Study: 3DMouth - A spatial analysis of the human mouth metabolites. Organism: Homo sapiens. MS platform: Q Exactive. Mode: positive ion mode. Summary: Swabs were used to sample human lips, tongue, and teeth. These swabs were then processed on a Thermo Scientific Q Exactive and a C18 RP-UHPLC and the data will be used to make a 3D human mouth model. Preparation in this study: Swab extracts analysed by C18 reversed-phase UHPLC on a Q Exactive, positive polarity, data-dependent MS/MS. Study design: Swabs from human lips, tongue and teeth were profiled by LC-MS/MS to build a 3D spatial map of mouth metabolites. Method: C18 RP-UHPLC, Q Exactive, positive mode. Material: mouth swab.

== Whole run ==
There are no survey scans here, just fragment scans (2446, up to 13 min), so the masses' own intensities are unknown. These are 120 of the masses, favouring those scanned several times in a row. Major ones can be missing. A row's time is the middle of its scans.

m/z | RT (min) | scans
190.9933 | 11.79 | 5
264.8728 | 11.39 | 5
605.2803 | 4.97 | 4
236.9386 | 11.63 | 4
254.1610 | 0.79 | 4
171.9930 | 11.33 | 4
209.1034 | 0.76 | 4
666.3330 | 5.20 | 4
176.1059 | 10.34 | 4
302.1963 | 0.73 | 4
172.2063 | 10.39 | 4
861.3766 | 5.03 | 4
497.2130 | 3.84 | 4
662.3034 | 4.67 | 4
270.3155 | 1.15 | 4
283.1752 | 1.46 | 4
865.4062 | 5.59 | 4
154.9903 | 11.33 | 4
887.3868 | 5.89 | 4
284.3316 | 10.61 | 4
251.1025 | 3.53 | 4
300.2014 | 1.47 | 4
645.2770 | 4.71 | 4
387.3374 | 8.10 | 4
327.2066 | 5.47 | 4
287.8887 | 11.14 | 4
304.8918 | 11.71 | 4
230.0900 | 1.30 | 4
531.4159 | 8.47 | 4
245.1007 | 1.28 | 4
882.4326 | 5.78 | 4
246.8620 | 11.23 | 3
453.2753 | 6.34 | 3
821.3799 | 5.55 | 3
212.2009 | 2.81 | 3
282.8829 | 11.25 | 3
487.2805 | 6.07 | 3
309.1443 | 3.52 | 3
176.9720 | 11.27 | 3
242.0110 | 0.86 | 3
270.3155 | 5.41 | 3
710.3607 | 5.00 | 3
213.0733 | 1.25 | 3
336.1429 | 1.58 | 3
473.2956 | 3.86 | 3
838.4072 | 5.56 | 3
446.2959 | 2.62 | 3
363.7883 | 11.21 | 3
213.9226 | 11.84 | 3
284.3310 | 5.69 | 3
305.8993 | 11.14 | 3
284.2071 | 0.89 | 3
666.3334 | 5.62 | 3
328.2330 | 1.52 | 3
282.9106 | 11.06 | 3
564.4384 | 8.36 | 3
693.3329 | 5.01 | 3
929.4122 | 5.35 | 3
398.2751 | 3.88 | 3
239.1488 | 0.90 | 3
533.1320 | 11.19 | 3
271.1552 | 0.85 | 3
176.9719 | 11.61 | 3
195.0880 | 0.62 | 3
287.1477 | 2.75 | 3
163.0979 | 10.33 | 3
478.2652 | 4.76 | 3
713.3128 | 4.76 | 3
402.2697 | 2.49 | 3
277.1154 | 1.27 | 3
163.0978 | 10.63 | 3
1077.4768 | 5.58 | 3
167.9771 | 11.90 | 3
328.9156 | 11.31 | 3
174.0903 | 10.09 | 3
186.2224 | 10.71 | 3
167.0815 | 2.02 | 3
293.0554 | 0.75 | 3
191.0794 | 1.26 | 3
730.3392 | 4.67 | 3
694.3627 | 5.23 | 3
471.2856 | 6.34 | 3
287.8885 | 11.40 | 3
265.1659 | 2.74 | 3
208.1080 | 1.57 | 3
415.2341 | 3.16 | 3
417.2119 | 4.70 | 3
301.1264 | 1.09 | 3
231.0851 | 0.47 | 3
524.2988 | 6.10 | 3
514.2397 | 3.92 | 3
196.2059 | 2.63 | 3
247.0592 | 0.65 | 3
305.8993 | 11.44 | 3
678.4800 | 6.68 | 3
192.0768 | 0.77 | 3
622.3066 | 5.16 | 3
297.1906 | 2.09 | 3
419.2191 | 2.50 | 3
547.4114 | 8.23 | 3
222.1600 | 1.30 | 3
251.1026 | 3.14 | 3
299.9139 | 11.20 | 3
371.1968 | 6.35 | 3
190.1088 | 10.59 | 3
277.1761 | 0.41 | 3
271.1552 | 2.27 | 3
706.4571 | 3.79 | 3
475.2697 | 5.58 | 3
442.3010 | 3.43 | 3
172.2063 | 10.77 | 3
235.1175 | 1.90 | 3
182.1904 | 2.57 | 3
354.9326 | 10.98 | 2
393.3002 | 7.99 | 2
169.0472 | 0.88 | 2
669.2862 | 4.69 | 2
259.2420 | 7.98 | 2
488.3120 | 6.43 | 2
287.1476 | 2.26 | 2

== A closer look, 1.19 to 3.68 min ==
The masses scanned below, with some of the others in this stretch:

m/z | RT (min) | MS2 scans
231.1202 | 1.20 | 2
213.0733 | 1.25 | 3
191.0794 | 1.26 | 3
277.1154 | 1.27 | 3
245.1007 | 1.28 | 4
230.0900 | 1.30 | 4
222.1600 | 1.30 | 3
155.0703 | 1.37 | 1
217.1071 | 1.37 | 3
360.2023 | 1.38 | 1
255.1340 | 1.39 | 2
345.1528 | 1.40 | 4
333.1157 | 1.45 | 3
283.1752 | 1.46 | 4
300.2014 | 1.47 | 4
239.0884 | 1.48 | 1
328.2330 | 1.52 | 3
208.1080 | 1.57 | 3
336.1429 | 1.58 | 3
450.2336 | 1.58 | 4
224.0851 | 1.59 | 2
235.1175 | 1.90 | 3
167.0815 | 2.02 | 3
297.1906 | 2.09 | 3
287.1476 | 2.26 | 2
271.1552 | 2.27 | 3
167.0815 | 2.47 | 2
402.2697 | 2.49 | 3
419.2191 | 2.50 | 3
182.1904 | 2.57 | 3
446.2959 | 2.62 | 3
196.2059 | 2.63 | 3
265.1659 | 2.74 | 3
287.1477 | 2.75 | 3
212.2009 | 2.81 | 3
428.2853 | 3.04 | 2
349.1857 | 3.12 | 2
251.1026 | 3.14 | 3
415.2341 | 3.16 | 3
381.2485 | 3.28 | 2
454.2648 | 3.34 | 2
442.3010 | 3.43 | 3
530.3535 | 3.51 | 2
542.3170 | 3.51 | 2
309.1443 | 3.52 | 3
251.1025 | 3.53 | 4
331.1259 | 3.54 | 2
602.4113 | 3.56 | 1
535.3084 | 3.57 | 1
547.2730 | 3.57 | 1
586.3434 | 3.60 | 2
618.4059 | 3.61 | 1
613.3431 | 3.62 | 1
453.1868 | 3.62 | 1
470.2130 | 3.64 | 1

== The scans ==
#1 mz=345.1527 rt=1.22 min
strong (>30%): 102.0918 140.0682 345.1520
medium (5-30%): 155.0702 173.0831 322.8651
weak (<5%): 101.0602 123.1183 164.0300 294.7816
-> Best ion formula, uncertain: C14H26NaO8+. This ion alone may not settle the call.

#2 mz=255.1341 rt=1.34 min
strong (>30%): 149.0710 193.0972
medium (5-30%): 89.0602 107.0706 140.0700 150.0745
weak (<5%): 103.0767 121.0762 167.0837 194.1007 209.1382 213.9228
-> Tentatively Cc1ccc(NC(=O)OCCOCCO)cc1N or a related isomer (C12H18N2O4, [M+H]+). Class: Benzene and substituted derivatives.
Possible structures for C12H18N2O4 [M+H]+ (probability): 39% Cc1ccc(NC(=O)OCCOCCO)cc1N | 21% Cc1ccc(N)cc1NC(=O)OCCOCCO | 15% Cc1c(N)cccc1NC(=O)OCCOCCO | 25% other
Fragment ions: 89.0602 = C4H9O2+ (loss of C8H10N2O2) | 107.0706 = C4H11O3+ (loss of C8H8N2O) | 121.0762 = C7H9N2+ (loss of C5H10O4) | 140.0700 = C7H10NO2+ (loss of C5H9NO2) | 149.0710 = C8H9N2O+ (loss of C4H10O3) | 193.0972 = C10H13N2O2+ (loss of C2H6O2)

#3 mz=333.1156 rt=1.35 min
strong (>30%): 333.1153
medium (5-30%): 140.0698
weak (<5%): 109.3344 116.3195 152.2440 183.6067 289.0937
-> Best ion formula, uncertain: C12H22NaO9+. This scan alone may not settle the call.

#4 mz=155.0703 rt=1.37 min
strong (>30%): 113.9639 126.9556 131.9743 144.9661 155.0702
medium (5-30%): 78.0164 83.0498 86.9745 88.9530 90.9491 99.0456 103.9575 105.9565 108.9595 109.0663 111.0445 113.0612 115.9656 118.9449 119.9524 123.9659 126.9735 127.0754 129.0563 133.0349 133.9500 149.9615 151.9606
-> Best ion formula, uncertain: C8H11O3+. May be an in-source fragment. Some main peaks are unassigned, so the spectrum may be mixed.

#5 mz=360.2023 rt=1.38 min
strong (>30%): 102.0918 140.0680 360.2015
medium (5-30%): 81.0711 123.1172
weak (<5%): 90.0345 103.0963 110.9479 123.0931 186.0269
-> Ion C17H30NO7+, likely [M+H]+ of C17H29NO7; structure open.
Possible structures for C17H29NO7 [M+H]+ (probability): 13% CC1(C)CC(OC(=O)CC(CC(=O)O)C(=O)O)CC(C)(C)N1CCO (in silico) | 87% other
Fragment ions: 81.0711 = C6H9+ | 102.0918 = C5H12NO+ | 123.1172 = C9H15+ | 360.2015 = C17H30NO7+ (precursor)

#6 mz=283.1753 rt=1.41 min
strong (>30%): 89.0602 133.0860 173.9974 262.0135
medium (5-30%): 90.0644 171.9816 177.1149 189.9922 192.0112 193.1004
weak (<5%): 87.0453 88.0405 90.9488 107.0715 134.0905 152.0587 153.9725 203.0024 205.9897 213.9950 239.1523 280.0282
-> [M+H]+ of C12H26O7; best candidate, uncertain: Hexaethylene glycol, OCCOCCOCCOCCOCCOCCO. Class: Organooxygen compounds.
Possible structures for C12H26O7 [M+H]+ (probability): 69% Hexaethylene glycol, OCCOCCOCCOCCOCCOCCO | 31% other
Fragment ions: 89.0602 = C4H9O2+ (loss of C8H18O5) | 239.1523 = C10H23O6+ (loss of C2H4O)

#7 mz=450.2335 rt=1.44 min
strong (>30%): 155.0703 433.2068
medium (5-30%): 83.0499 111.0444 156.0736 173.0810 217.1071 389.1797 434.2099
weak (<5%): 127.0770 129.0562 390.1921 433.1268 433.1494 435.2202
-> [M+NH4]+ of C20H32O10, probably 1,4,7,14,17,20-hexaoxacyclohexacosane-8,13,21,26-tetrone, O=C1CCCCC(=O)OCCOCCOC(=O)CCCCC(=O)OCCOCCO1. Class: Carboxylic acids and derivatives.
Possible structures for C20H32O10 [M+NH4]+ (probability): 74% 1,4,7,14,17,20-hexaoxacyclohexacosane-8,13,21,26-tetrone, O=C1CCCCC(=O)OCCOCCOC(=O)CCCCC(=O)OCCOCCO1 | 26% other
Fragment ions: 83.0499 = C5H7O+ | 111.0444 = C6H7O2+ | 129.0562 = C6H9O3+ | 217.1071 = C10H17O5+ | 389.1797 = C18H29O9+ (loss of C2H7NO) | 433.2068 = C20H33O10+ (loss of NH3)

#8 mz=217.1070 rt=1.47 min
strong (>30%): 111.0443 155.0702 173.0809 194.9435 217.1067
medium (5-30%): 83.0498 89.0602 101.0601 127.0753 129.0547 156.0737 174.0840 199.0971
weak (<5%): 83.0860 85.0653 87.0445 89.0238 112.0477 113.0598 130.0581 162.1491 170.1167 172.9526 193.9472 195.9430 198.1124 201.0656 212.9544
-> Best ion formula, uncertain: C10H17O5+.
Fragment ions: 83.0498 = C5H7O+ (loss of C5H10O4) | 87.0445 = C4H7O2+ (loss of C6H10O3) | 89.0602 = C4H9O2+ (loss of C6H8O3) | 101.0601 = C5H9O2+ (loss of C5H8O3) | 111.0443 = C6H7O2+ (loss of C4H10O3) | 127.0753 = C7H11O2+ (loss of C3H6O3) | 129.0547 = C6H9O3+ (loss of C4H8O2) | 199.0971 = C10H15O4+ (loss of H2O) | 217.1067 = C10H17O5+ (precursor)

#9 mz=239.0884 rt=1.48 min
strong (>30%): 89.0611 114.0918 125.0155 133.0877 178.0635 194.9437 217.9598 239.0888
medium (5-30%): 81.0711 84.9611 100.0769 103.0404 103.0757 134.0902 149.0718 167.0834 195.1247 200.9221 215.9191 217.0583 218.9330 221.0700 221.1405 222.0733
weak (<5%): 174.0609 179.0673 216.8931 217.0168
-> Best ion formula, uncertain: C10H16NaO5+. This ion alone may not settle the call. Some main peaks are unassigned, so the spectrum may be mixed.

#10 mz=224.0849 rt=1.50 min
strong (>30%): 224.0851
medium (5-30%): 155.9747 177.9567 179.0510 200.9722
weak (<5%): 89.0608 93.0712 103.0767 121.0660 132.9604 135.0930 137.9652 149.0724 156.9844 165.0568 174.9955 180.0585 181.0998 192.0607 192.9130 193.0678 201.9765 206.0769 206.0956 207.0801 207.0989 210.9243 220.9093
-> Mass differences fit CH4O to 192.0607. Fragments with one fitting formula: 93.0712 C7H9+. Formula: undetermined. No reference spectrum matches.

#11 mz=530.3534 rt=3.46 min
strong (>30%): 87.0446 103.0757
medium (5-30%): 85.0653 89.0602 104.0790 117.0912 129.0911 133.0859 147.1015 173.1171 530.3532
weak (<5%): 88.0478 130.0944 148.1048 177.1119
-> [M+NH4]+ of C24H48O11; best candidate, uncertain: C=CCOCCOCCOCCOCCOCCOCCOCCOCCOCCOCCOC. Class: Organooxygen compounds.
Possible structures for C24H48O11 [M+NH4]+ (probability): 53% C=CCOCCOCCOCCOCCOCCOCCOCCOCCOCCOCCOC | 3% C=COCCCOCCOCCOCCOCCOCCOCCOCCOCCOCCOC | 44% other
Fragment ions: 85.0653 = C5H9O+ | 87.0446 = C4H7O2+ | 89.0602 = C4H9O2+ | 103.0757 = C5H11O2+ | 117.0912 = C6H13O2+ | 129.0911 = C7H13O2+ | 147.1015 = C7H15O3+ | 173.1171 = C9H17O3+ | 530.3532 = C24H52NO11+ (precursor)

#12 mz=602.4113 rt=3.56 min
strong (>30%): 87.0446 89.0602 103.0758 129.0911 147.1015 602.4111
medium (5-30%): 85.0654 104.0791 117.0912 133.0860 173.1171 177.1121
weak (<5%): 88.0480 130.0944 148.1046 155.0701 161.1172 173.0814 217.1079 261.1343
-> Best ion formula, uncertain: C28H60NO12+.
Possible structures for C28H56O12 [M+NH4]+ (probability): 11% C=CCOCCOCCOCCOCCOCCOCCOCCOCCOCCOCCOCCOC(C)C | 89% other
Fragment ions: 85.0654 = C5H9O+ | 87.0446 = C4H7O2+ | 89.0602 = C4H9O2+ | 103.0758 = C5H11O2+ | 117.0912 = C6H13O2+ | 129.0911 = C7H13O2+ | 147.1015 = C7H15O3+ | 173.1171 = C9H17O3+ | 177.1121 = C8H17O4+ | 602.4111 = C28H60NO12+ (precursor)

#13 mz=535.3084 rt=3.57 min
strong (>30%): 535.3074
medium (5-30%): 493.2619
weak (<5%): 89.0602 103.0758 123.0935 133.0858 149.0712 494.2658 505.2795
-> Elutes with scan 11, and together they fit one molecule, C24H48O11, as [M+NH4]+ there and [M+Na]+ here. [M+Na]+ of C24H48O11; best candidate, uncertain: C=CCOCCOCCOCCOCCOCCOCCOCCOCCOCCOCCOC.
Possible structures for C24H48O11 [M+Na]+ (probability): 56% C=CCOCCOCCOCCOCCOCCOCCOCCOCCOCCOCCOC | 44% other
Fragment ions: 89.0602 = C4H9O2+ | 103.0758 = C5H11O2+ | 493.2619 = C21H42NaO11+ (loss of C3H6) | 535.3074 = C24H48NaO11+ (precursor)

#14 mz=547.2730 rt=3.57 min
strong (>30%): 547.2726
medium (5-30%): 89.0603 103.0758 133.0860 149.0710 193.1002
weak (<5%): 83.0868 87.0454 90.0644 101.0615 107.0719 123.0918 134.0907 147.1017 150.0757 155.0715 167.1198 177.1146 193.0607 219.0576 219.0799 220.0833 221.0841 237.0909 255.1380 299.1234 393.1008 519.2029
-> Ion C24H44NaO12+, likely [M+Na]+ of C24H44O12; structure open. This ion alone may not settle the call.
Fragment ions: 83.0868 = C6H11+ | 87.0454 = C4H7O2+ | 89.0603 = C4H9O2+ | 101.0615 = C5H9O2+ | 103.0758 = C5H11O2+ | 107.0719 = C4H11O3+ | 147.1017 = C7H15O3+ | 177.1146 = C8H17O4+ | 393.1008 = C13H22NaO12+ (loss of C11H22) | 547.2726 = C24H44NaO12+ (precursor)

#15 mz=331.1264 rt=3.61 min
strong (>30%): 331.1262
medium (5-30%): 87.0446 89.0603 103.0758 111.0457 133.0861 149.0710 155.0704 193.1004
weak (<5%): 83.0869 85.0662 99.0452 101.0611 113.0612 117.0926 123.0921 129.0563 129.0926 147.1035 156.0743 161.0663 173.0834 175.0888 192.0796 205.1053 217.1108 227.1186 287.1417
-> Best ion formula, uncertain: C15H20N2NaO5+.
Fragment ions: 83.0869 = C6H11+ | 85.0662 = C5H9O+ | 87.0446 = C4H7O2+ | 89.0603 = C4H9O2+ | 99.0452 = C5H7O2+ | 101.0611 = C5H9O2+ | 103.0758 = C5H11O2+ | 111.0457 = C6H7O2+ | 113.0612 = C6H9O2+ | 117.0926 = C6H13O2+ | 123.0921 = C7H11N2+ | 129.0563 = C6H9O3+ | 129.0926 = C7H13O2+ | 147.1035 = C7H15O3+ (loss of C8H5N2NaO2) | 149.0710 = C8H9N2O+ (loss of C7H11NaO4) | 175.0888 = C10H11N2O+ (loss of C5H9NaO4) | 205.1053 = C9H17O5+ (loss of C6H3N2Na) | 331.1262 = C15H20N2NaO5+ (precursor)

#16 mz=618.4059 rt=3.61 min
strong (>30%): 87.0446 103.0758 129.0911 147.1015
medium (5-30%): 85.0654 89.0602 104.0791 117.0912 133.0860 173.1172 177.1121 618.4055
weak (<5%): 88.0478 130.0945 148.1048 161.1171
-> [M+NH4]+ of C28H56O13; best candidate, uncertain: C=CCOCCOCCOCCOCCOCCOCCOCCOCCOCCOCCOCCOCCOC. Class: Organooxygen compounds.
Possible structures for C28H56O13 [M+NH4]+ (probability): 58% C=CCOCCOCCOCCOCCOCCOCCOCCOCCOCCOCCOCCOCCOC | 5% COCCOCCOCCOCCOCCOCCOCCOCCOCCOCCOCCOC1CCCCO1 | 3% C=COCCCOCCOCCOCCOCCOCCOCCOCCOCCOCCOCCOCCOC | 34% other
Fragment ions: 85.0654 = C5H9O+ | 87.0446 = C4H7O2+ | 89.0602 = C4H9O2+ | 103.0758 = C5H11O2+ | 117.0912 = C6H13O2+ | 129.0911 = C7H13O2+ | 147.1015 = C7H15O3+ | 173.1172 = C9H17O3+ | 177.1121 = C8H17O4+ | 618.4055 = C28H60NO13+ (precursor)

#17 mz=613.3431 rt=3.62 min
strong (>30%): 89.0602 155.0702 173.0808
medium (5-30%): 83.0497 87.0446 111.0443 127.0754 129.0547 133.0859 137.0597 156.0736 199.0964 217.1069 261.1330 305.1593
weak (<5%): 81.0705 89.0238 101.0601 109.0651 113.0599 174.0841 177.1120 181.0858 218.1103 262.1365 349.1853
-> Best ion formula, uncertain: C28H53O14+.
Fragment ions: 83.0497 = C5H7O+ | 87.0446 = C4H7O2+ | 89.0602 = C4H9O2+ | 101.0601 = C5H9O2+ | 109.0651 = C7H9O+ | 111.0443 = C6H7O2+ | 127.0754 = C7H11O2+ | 129.0547 = C6H9O3+ | 137.0597 = C8H9O2+ | 199.0964 = C10H15O4+ | 217.1069 = C10H17O5+ | 261.1330 = C12H21O6+ | 305.1593 = C14H25O7+

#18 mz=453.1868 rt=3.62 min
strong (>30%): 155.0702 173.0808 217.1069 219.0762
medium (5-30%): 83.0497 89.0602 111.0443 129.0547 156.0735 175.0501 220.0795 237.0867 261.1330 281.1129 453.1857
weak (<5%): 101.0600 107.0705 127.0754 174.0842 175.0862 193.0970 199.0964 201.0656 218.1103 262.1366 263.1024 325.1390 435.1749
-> Fragments with one fitting formula: 89.0602 C4H9O2+. Formula candidates: C25H29N2O4S+, score 0.12. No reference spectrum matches.

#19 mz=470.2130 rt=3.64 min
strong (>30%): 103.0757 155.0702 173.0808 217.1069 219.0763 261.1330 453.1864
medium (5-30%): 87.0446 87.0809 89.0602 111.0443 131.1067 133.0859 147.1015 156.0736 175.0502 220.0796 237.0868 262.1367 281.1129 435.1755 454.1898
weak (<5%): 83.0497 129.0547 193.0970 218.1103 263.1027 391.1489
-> Mass differences fit NH3 to 453.1864. Fragments with one fitting formula: 89.0602 C4H9O2+, 87.0446 C4H7O2+. Formula candidates: C25H32N3O4S+, score 0.32. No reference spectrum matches.

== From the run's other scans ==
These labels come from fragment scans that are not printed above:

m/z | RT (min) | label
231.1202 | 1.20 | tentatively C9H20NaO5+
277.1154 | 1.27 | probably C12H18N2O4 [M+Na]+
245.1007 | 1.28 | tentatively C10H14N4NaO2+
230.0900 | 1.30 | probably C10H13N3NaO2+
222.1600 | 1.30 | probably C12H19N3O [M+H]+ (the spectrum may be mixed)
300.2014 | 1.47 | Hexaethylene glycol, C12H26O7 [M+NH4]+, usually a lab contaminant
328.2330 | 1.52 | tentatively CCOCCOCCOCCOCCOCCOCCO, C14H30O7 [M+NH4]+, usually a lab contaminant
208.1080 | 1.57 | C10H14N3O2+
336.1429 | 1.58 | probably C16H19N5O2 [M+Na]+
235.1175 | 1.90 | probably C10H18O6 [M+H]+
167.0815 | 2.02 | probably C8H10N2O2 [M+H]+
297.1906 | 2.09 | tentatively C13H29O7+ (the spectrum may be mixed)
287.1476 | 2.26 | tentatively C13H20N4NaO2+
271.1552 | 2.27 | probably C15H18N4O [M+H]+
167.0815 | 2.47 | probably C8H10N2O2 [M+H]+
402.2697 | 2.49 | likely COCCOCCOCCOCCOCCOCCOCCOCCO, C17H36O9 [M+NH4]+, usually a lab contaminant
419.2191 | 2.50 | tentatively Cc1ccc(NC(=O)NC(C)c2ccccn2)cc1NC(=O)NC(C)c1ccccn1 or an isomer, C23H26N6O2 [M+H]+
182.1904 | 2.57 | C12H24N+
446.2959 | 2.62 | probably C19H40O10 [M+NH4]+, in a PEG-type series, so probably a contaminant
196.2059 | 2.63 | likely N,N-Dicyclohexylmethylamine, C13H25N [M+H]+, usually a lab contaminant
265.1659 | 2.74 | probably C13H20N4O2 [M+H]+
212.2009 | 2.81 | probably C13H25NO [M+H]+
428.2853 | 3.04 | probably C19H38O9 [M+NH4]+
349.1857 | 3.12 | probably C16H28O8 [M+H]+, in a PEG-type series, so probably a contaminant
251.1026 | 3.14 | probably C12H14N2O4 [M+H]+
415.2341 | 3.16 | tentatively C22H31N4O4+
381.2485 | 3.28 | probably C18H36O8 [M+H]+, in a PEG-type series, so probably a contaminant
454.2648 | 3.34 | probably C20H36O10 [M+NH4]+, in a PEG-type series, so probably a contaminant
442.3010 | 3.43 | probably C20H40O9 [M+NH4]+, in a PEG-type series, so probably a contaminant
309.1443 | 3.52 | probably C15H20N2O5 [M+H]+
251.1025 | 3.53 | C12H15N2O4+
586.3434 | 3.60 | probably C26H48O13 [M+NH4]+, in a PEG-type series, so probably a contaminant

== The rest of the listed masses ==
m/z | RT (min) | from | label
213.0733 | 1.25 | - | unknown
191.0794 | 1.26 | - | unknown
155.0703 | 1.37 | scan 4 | tentatively C8H11O3+ (the spectrum may be mixed)
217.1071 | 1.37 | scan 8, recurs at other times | tentatively C10H17O5+ (perhaps background, or a peak's tail)
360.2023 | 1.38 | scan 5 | probably C17H29NO7 [M+H]+
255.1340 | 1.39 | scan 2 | tentatively Cc1ccc(NC(=O)OCCOCCO)cc1N or an isomer, C12H18N2O4 [M+H]+
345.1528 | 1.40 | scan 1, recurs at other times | tentatively C14H26NaO8+ (perhaps background, or a peak's tail)
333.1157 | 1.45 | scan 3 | tentatively C12H22NaO9+
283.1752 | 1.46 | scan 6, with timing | probably [M+H]+ of the molecule that gives 300.2014 (Hexaethylene glycol), usually a lab contaminant
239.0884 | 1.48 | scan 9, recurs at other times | tentatively C10H16NaO5+ (the spectrum may be mixed) (perhaps background, or a peak's tail)
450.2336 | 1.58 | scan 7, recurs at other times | likely 1,4,7,14,17,20-hexaoxacyclohexacosane-8,13,21,26-tetrone, C20H32O10 [M+NH4]+, usually a lab contaminant (perhaps background, or a peak's tail)
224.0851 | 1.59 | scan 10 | unknown
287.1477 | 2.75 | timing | probably [M+Na]+ of the molecule that gives 265.1659 (C13H20N4O2)
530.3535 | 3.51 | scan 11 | tentatively C=CCOCCOCCOCCOCCOCCOCCOCCOCCOCCOCCOC, C24H48O11 [M+NH4]+, usually a lab contaminant
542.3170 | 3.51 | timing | probably [M+NH4]+ of the molecule that gives 547.2730 (C24H44O12)
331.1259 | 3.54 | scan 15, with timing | probably [M+Na]+ of the molecule that gives 309.1443 (C15H20N2O5)
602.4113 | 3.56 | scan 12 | tentatively C28H60NO12+, in a PEG-type series, so probably a contaminant
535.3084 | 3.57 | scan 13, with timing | probably [M+Na]+ of the molecule that gives 530.3535 (tentatively C=CCOCCOCCOCCOCCOCCOCCOCCOCCOCCOCCOC), usually a lab contaminant
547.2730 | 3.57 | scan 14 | probably C24H44O12 [M+Na]+
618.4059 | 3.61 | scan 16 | tentatively C=CCOCCOCCOCCOCCOCCOCCOCCOCCOCCOCCOCCOCCOC, C28H56O13 [M+NH4]+, usually a lab contaminant
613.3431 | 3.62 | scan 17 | tentatively C28H53O14+, in a PEG-type series, so probably a contaminant
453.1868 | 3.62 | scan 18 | unknown
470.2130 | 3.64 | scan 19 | unknown

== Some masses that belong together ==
- At 1.47 min, 2 masses probably come from one molecule, Hexaethylene glycol (C12H26O7), usually a lab contaminant: 300.2014 [M+NH4]+ and 283.1752 [M+H]+.
- At 2.74 min, 2 masses probably come from one molecule, C13H20N4O2: 265.1659 [M+H]+ and 287.1477 [M+Na]+.
- At 3.51 min, 2 masses probably come from one molecule, tentatively C=CCOCCOCCOCCOCCOCCOCCOCCOCCOCCOCCOC (C24H48O11), usually a lab contaminant: 530.3535 [M+NH4]+ and 535.3084 [M+Na]+.
- At 3.52 min, 2 masses probably come from one molecule, C15H20N2O5: 309.1443 [M+H]+ and 331.1259 [M+Na]+.
- At 3.57 min, 2 masses probably come from one molecule, C24H44O12: 547.2730 [M+Na]+ and 542.3170 [M+NH4]+.